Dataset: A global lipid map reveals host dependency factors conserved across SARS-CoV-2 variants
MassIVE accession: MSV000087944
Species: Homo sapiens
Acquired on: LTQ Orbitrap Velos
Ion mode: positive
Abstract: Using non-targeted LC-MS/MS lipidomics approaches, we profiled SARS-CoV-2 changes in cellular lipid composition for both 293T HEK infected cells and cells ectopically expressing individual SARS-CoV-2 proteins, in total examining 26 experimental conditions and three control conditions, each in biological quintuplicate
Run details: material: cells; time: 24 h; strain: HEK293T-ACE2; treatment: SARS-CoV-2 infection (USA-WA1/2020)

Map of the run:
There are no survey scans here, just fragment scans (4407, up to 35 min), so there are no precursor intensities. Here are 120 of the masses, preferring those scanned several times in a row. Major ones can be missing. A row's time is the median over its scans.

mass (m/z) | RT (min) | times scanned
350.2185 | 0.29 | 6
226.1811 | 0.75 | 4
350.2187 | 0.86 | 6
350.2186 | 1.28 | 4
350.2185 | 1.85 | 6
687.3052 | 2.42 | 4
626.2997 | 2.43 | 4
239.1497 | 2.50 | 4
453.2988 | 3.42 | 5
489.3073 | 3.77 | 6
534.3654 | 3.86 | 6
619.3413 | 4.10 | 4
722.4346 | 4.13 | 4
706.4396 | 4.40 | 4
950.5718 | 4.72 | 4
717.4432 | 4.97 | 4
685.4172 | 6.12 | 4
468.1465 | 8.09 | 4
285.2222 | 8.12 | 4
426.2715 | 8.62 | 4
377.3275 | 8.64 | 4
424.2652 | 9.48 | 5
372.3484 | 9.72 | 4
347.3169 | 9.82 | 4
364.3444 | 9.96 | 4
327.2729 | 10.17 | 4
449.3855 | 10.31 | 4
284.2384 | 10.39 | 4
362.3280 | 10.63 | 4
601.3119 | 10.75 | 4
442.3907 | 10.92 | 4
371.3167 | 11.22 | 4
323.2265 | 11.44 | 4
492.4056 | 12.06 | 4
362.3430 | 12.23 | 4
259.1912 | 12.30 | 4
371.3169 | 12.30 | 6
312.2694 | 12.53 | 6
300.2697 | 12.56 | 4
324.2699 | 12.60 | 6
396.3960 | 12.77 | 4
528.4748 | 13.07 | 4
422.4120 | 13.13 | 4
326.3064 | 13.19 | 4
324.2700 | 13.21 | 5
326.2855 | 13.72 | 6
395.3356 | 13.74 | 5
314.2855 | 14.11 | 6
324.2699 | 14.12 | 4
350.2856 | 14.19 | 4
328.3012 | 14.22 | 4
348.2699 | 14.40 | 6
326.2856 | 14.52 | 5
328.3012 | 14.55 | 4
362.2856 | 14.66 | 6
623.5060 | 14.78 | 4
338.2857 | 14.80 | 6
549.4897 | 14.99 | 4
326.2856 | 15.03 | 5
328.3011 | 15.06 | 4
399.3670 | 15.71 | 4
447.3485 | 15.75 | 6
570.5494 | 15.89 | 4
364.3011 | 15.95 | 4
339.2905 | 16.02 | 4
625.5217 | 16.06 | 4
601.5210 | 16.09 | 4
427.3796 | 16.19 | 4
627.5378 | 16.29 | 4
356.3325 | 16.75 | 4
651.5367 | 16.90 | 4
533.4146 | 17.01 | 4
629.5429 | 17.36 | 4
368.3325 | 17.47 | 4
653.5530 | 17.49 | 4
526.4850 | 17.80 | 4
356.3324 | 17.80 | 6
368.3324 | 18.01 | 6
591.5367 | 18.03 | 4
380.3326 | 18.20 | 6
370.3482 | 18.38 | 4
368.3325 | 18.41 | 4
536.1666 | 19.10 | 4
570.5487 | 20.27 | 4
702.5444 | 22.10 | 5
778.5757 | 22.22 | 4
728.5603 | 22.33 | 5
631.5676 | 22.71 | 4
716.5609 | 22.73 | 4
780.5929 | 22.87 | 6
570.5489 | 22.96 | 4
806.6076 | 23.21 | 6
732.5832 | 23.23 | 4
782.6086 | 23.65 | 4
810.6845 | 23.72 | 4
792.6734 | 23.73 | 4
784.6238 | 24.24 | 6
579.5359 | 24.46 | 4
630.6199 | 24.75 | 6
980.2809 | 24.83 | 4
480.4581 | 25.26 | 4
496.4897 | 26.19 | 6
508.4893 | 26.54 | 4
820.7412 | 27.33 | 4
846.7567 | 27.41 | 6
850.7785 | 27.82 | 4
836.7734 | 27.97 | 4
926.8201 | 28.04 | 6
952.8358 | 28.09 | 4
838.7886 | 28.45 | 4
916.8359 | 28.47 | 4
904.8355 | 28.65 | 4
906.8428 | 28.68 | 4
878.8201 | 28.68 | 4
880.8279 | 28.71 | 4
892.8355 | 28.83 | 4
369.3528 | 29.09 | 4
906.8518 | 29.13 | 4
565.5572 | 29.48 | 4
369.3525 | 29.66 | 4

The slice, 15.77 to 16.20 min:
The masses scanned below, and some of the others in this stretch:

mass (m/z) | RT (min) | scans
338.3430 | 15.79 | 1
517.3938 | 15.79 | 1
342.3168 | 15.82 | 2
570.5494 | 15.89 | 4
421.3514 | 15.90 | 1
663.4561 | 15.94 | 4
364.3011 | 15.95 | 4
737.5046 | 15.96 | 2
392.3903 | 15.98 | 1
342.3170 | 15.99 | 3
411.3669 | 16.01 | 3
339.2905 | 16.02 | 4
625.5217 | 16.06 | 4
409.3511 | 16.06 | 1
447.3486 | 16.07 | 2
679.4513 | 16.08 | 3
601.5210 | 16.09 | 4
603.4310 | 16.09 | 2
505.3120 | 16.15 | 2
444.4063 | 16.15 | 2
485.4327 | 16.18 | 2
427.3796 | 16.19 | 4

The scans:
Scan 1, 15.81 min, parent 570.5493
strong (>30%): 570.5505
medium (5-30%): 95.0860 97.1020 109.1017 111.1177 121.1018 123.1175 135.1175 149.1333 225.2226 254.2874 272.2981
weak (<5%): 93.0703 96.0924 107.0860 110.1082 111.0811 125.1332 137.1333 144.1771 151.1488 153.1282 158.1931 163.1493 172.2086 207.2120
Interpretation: Fragments with one fitting formula: 163.1493 C12H19+, 153.1282 C10H17O+, 151.1488 C11H19+, 149.1333 C11H17+, 137.1333 C10H17+, 135.1175 C10H15+, 125.1332 C9H17+, 123.1175 C9H15+, 121.1018 C9H13+, 111.1177 C8H15+, 111.0811 C7H11O+, 109.1017 C8H13+, 107.0860 C8H11+, 97.1020 C7H13+, 95.0860 C7H11+, 93.0703 C7H9+.

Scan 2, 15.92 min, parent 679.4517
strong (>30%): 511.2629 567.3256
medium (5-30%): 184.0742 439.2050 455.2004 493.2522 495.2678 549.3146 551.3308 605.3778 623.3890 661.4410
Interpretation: C42H64O5P+; most likely C42H63O5P as [M+H]+. No structure assigned. This scan alone may not settle the call.
Chance of each structure for C42H63O5P [M+H]+: CC(C)(C)c1ccc(OP(=O)(Oc2ccc(C(C)(C)C)cc2C(C)(C)C)Oc2ccc(C(C)(C)CO)cc2C(C)(C)C)c(C(C)(C)C)c1 (in silico), p=11% | none of these, p=89%
Assigned peaks: m/z 661.4410 C42H62O4P+ (loss of H2O) | m/z 623.3890 C38H56O5P+ (loss of C4H8) | m/z 605.3778 C38H54O4P+ (loss of C4H10O) | m/z 567.3256 C34H48O5P+ | m/z 551.3308 C34H48O4P+ | m/z 549.3146 C34H46O4P+ | m/z 511.2629 C30H40O5P+ | m/z 495.2678 C30H40O4P+ | m/z 493.2522 C30H38O4P+ | m/z 455.2004 C26H32O5P+ | m/z 439.2050 C26H32O4P+

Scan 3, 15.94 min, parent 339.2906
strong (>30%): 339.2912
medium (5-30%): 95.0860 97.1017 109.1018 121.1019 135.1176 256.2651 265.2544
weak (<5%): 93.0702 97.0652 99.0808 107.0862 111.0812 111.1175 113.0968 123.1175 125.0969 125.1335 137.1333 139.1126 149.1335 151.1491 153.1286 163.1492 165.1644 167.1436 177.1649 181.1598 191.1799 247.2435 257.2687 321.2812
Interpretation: Ion formula C21H39O3+; adduct and structure open. May be an in-source fragment.
Assigned peaks: m/z 339.2912 precursor | m/z 321.2812 C21H37O2+ (loss of H2O) | m/z 265.2544 C18H33O+ (loss of C3H6O2) | m/z 247.2435 C18H31+ (loss of C3H8O3) | m/z 191.1799 C14H23+ | m/z 181.1598 C12H21O+ | m/z 177.1649 C13H21+ | m/z 167.1436 C11H19O+ | m/z 165.1644 C12H21+ | m/z 163.1492 C12H19+ | m/z 153.1286 C10H17O+ | m/z 151.1491 C11H19+ | m/z 149.1335 C11H17+ | m/z 139.1126 C9H15O+ | m/z 137.1333 C10H17+ | m/z 135.1176 C10H15+ | m/z 125.1335 C9H17+ | m/z 125.0969 C8H13O+ | m/z 123.1175 C9H15+ | m/z 121.1019 C9H13+ | m/z 113.0968 C7H13O+ | m/z 111.1175 C8H15+ | m/z 111.0812 C7H11O+ | m/z 109.1018 C8H13+ | m/z 107.0862 C8H11+ | m/z 99.0808 C6H11O+ | m/z 97.1017 C7H13+ | m/z 97.0652 C6H9O+ | m/z 95.0860 C7H11+ | m/z 93.0702 C7H9+

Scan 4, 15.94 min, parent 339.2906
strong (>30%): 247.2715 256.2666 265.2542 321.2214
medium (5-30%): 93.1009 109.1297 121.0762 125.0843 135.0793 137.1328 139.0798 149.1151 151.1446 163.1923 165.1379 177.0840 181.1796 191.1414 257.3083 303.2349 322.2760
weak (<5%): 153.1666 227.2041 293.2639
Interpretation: Ion formula probably C21H39O3+. May be an in-source fragment. Some main peaks are unassigned, so the spectrum may be mixed.

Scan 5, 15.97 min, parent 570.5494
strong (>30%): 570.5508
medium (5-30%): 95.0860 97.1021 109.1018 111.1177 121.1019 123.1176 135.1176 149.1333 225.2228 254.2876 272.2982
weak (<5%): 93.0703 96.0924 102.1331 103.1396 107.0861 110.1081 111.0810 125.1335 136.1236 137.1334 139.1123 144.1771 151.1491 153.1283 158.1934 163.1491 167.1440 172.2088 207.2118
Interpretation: Fragments with one fitting formula: 163.1491 C12H19+, 153.1283 C10H17O+, 151.1491 C11H19+, 149.1333 C11H17+, 137.1334 C10H17+, 135.1176 C10H15+, 125.1335 C9H17+, 123.1176 C9H15+, 121.1019 C9H13+, 111.1177 C8H15+, 109.1018 C8H13+, 107.0861 C8H11+, 97.1021 C7H13+, 95.0860 C7H11+, 93.0703 C7H9+.

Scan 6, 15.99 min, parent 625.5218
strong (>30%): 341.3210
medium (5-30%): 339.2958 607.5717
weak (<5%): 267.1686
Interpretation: Ion formula probably C41H69O4+.
Assigned peaks: m/z 341.3210 C25H41+

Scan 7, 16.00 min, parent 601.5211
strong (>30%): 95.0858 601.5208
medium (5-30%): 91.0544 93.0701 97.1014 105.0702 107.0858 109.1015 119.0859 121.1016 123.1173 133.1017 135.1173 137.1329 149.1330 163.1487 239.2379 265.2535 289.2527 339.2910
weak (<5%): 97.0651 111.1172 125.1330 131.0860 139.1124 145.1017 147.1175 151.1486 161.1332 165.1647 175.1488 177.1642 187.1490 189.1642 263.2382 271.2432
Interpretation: C39H69O4+; most likely C39H70O5 as [M+H-H2O]+. No structure assigned.
Assigned peaks: m/z 601.5208 precursor | m/z 339.2910 C21H39O3+ | m/z 289.2527 C20H33O+ | m/z 271.2432 C20H31+ | m/z 265.2535 C18H33O+ | m/z 263.2382 C18H31O+ | m/z 239.2379 C16H31O+ | m/z 189.1642 C14H21+ | m/z 187.1490 C14H19+ | m/z 177.1642 C13H21+ | m/z 175.1488 C13H19+ | m/z 165.1647 C12H21+ | m/z 163.1487 C12H19+ | m/z 161.1332 C12H17+ | m/z 151.1486 C11H19+ | m/z 149.1330 C11H17+ | m/z 147.1175 C11H15+ | m/z 145.1017 C11H13+ | m/z 139.1124 C9H15O+ | m/z 137.1329 C10H17+ | m/z 135.1173 C10H15+ | m/z 133.1017 C10H13+ | m/z 131.0860 C10H11+ | m/z 125.1330 C9H17+ | m/z 123.1173 C9H15+ | m/z 121.1016 C9H13+ | m/z 119.0859 C9H11+ | m/z 111.1172 C8H15+ | m/z 109.1015 C8H13+ | m/z 107.0858 C8H11+ | m/z 105.0702 C8H9+ | m/z 97.1014 C7H13+ | m/z 97.0651 C6H9O+ | m/z 95.0858 C7H11+ | m/z 93.0701 C7H9+ | m/z 91.0544 C7H7+

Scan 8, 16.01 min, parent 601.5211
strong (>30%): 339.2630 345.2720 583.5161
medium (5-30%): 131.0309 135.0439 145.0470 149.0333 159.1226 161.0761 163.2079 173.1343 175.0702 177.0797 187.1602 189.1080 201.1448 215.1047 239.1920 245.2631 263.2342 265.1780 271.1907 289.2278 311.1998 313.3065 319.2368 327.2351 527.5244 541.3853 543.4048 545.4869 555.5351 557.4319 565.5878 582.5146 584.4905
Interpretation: Ion formula probably C39H69O4+. This scan alone may not settle the call. Some main peaks are unassigned, so the spectrum may be mixed.

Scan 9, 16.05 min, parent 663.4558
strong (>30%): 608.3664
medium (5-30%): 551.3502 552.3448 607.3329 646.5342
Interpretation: Ion formula C42H64O4P+; adduct and structure open. This scan alone may not settle the call. Some main peaks are unassigned, so the spectrum may be mixed.

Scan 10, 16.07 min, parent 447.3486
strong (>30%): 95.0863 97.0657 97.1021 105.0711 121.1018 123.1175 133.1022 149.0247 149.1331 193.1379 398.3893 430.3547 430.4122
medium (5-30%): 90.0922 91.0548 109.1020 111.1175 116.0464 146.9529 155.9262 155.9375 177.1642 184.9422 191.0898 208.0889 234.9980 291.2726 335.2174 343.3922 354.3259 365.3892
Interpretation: Ion formula probably C28H47O4+.

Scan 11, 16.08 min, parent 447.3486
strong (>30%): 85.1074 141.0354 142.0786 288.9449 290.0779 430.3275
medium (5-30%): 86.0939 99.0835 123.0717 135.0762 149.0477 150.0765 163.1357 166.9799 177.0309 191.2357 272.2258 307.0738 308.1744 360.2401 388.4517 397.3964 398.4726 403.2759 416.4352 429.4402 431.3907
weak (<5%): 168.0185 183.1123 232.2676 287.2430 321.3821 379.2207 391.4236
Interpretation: Ion formula probably C28H47O4+. This scan alone may not settle the call. Some main peaks are unassigned, so the spectrum may be mixed.

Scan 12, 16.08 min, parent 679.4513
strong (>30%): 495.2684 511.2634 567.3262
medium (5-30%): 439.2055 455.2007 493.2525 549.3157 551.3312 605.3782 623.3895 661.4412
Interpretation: C42H64O5P+; most likely C42H63O5P as [M+H]+. No structure assigned.
Chance of each structure for C42H63O5P [M+H]+: CC(C)(C)c1ccc(OP(=O)(Oc2ccc(C(C)(C)C)cc2C(C)(C)C)Oc2ccc(C(C)(C)CO)cc2C(C)(C)C)c(C(C)(C)C)c1 (in silico), p=15% | CC(C)(C)c1ccc(OP(=O)(Oc2ccc(C(C)(C)C)cc2C(C)(C)C)Oc2ccc(C(C)(C)C)cc2C(C)(C)CO)c(C(C)(C)C)c1 (in silico), p=3% | none of these, p=82%
Assigned peaks: m/z 661.4412 C42H62O4P+ (loss of H2O) | m/z 623.3895 C38H56O5P+ (loss of C4H8) | m/z 605.3782 C38H54O4P+ (loss of C4H10O) | m/z 567.3262 C34H48O5P+ | m/z 551.3312 C34H48O4P+ | m/z 549.3157 C34H46O4P+ | m/z 511.2634 C30H40O5P+ | m/z 495.2684 C30H40O4P+ | m/z 493.2525 C30H38O4P+ | m/z 455.2007 C26H32O5P+ | m/z 439.2055 C26H32O4P+

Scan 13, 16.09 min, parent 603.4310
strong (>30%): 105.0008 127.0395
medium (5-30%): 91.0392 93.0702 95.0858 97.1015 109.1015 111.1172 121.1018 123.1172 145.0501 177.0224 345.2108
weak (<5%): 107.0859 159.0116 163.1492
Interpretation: Fragments with one fitting formula: 145.0501 C6H9O4+, 127.0395 C6H7O3+, 123.1172 C9H15+, 121.1018 C9H13+, 111.1172 C8H15+, 109.1015 C8H13+, 97.1015 C7H13+, 95.0858 C7H11+, 93.0702 C7H9+, 91.0392 C3H7O3+. Ranked ion formulas (unconfirmed): C33H63O7S+ 0.23.

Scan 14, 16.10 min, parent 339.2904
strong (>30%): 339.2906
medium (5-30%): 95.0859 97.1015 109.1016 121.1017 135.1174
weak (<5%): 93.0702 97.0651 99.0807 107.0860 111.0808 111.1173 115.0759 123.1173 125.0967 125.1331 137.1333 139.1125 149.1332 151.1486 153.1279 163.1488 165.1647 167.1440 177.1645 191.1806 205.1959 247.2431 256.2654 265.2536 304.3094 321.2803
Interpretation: C21H39O3+; most likely C21H40O4 as [M+H-H2O]+. No structure assigned.
Assigned peaks: m/z 339.2906 precursor | m/z 321.2803 C21H37O2+ (loss of H2O) | m/z 265.2536 C18H33O+ (loss of C3H6O2) | m/z 247.2431 C18H31+ (loss of C3H8O3) | m/z 205.1959 C15H25+ | m/z 191.1806 C14H23+ | m/z 177.1645 C13H21+ | m/z 167.1440 C11H19O+ | m/z 165.1647 C12H21+ | m/z 163.1488 C12H19+ | m/z 153.1279 C10H17O+ | m/z 151.1486 C11H19+ | m/z 149.1332 C11H17+ | m/z 139.1125 C9H15O+ | m/z 137.1333 C10H17+ | m/z 135.1174 C10H15+ | m/z 125.1331 C9H17+ | m/z 125.0967 C8H13O+ | m/z 123.1173 C9H15+ | m/z 121.1017 C9H13+ | m/z 115.0759 C6H11O2+ | m/z 111.1173 C8H15+ | m/z 111.0808 C7H11O+ | m/z 109.1016 C8H13+ | m/z 107.0860 C8H11+ | m/z 99.0807 C6H11O+ | m/z 97.1015 C7H13+ | m/z 97.0651 C6H9O+ | m/z 95.0859 C7H11+ | m/z 93.0702 C7H9+

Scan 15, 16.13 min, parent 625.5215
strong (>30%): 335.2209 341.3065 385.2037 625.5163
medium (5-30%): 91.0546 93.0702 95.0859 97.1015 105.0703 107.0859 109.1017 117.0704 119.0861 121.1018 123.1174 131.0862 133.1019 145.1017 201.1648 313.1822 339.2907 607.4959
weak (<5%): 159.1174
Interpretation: Ion formula probably C41H69O4+.

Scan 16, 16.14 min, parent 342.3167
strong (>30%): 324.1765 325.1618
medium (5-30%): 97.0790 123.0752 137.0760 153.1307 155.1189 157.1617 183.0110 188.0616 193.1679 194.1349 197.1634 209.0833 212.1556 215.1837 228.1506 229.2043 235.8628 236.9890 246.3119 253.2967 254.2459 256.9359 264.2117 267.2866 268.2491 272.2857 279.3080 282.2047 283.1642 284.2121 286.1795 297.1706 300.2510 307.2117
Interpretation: Unassigned.

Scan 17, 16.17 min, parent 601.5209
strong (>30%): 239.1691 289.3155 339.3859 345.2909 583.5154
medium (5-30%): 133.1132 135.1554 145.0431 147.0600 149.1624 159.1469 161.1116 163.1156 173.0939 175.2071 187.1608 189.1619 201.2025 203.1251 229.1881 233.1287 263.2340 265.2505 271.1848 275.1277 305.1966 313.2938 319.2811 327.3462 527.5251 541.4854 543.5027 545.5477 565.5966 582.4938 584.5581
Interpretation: Ion formula C39H69O4+; adduct and structure open. This scan alone may not settle the call. Some main peaks are unassigned, so the spectrum may be mixed.

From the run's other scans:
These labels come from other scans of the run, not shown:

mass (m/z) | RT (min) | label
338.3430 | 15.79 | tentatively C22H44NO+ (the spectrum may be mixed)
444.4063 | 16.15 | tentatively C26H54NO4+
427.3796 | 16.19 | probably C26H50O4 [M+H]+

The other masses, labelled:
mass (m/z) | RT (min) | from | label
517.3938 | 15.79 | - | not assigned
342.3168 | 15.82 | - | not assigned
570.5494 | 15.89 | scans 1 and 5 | not assigned
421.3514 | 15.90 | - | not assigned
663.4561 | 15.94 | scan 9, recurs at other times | probably C42H64O4P+ (the spectrum may be mixed) (perhaps background, or a peak's tail)
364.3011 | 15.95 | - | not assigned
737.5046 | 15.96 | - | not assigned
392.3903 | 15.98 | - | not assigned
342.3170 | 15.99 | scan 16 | not assigned
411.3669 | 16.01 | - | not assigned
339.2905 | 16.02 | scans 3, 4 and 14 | probably C21H40O4 [M+H-H2O]+
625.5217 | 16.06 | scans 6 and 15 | tentatively C41H69O4+
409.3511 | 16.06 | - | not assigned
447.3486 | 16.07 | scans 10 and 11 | tentatively C28H47O4+
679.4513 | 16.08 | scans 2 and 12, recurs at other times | probably C42H63O5P [M+H]+ (perhaps background, or a peak's tail)
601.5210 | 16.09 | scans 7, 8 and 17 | probably C39H70O5 [M+H-H2O]+
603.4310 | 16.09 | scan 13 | not assigned
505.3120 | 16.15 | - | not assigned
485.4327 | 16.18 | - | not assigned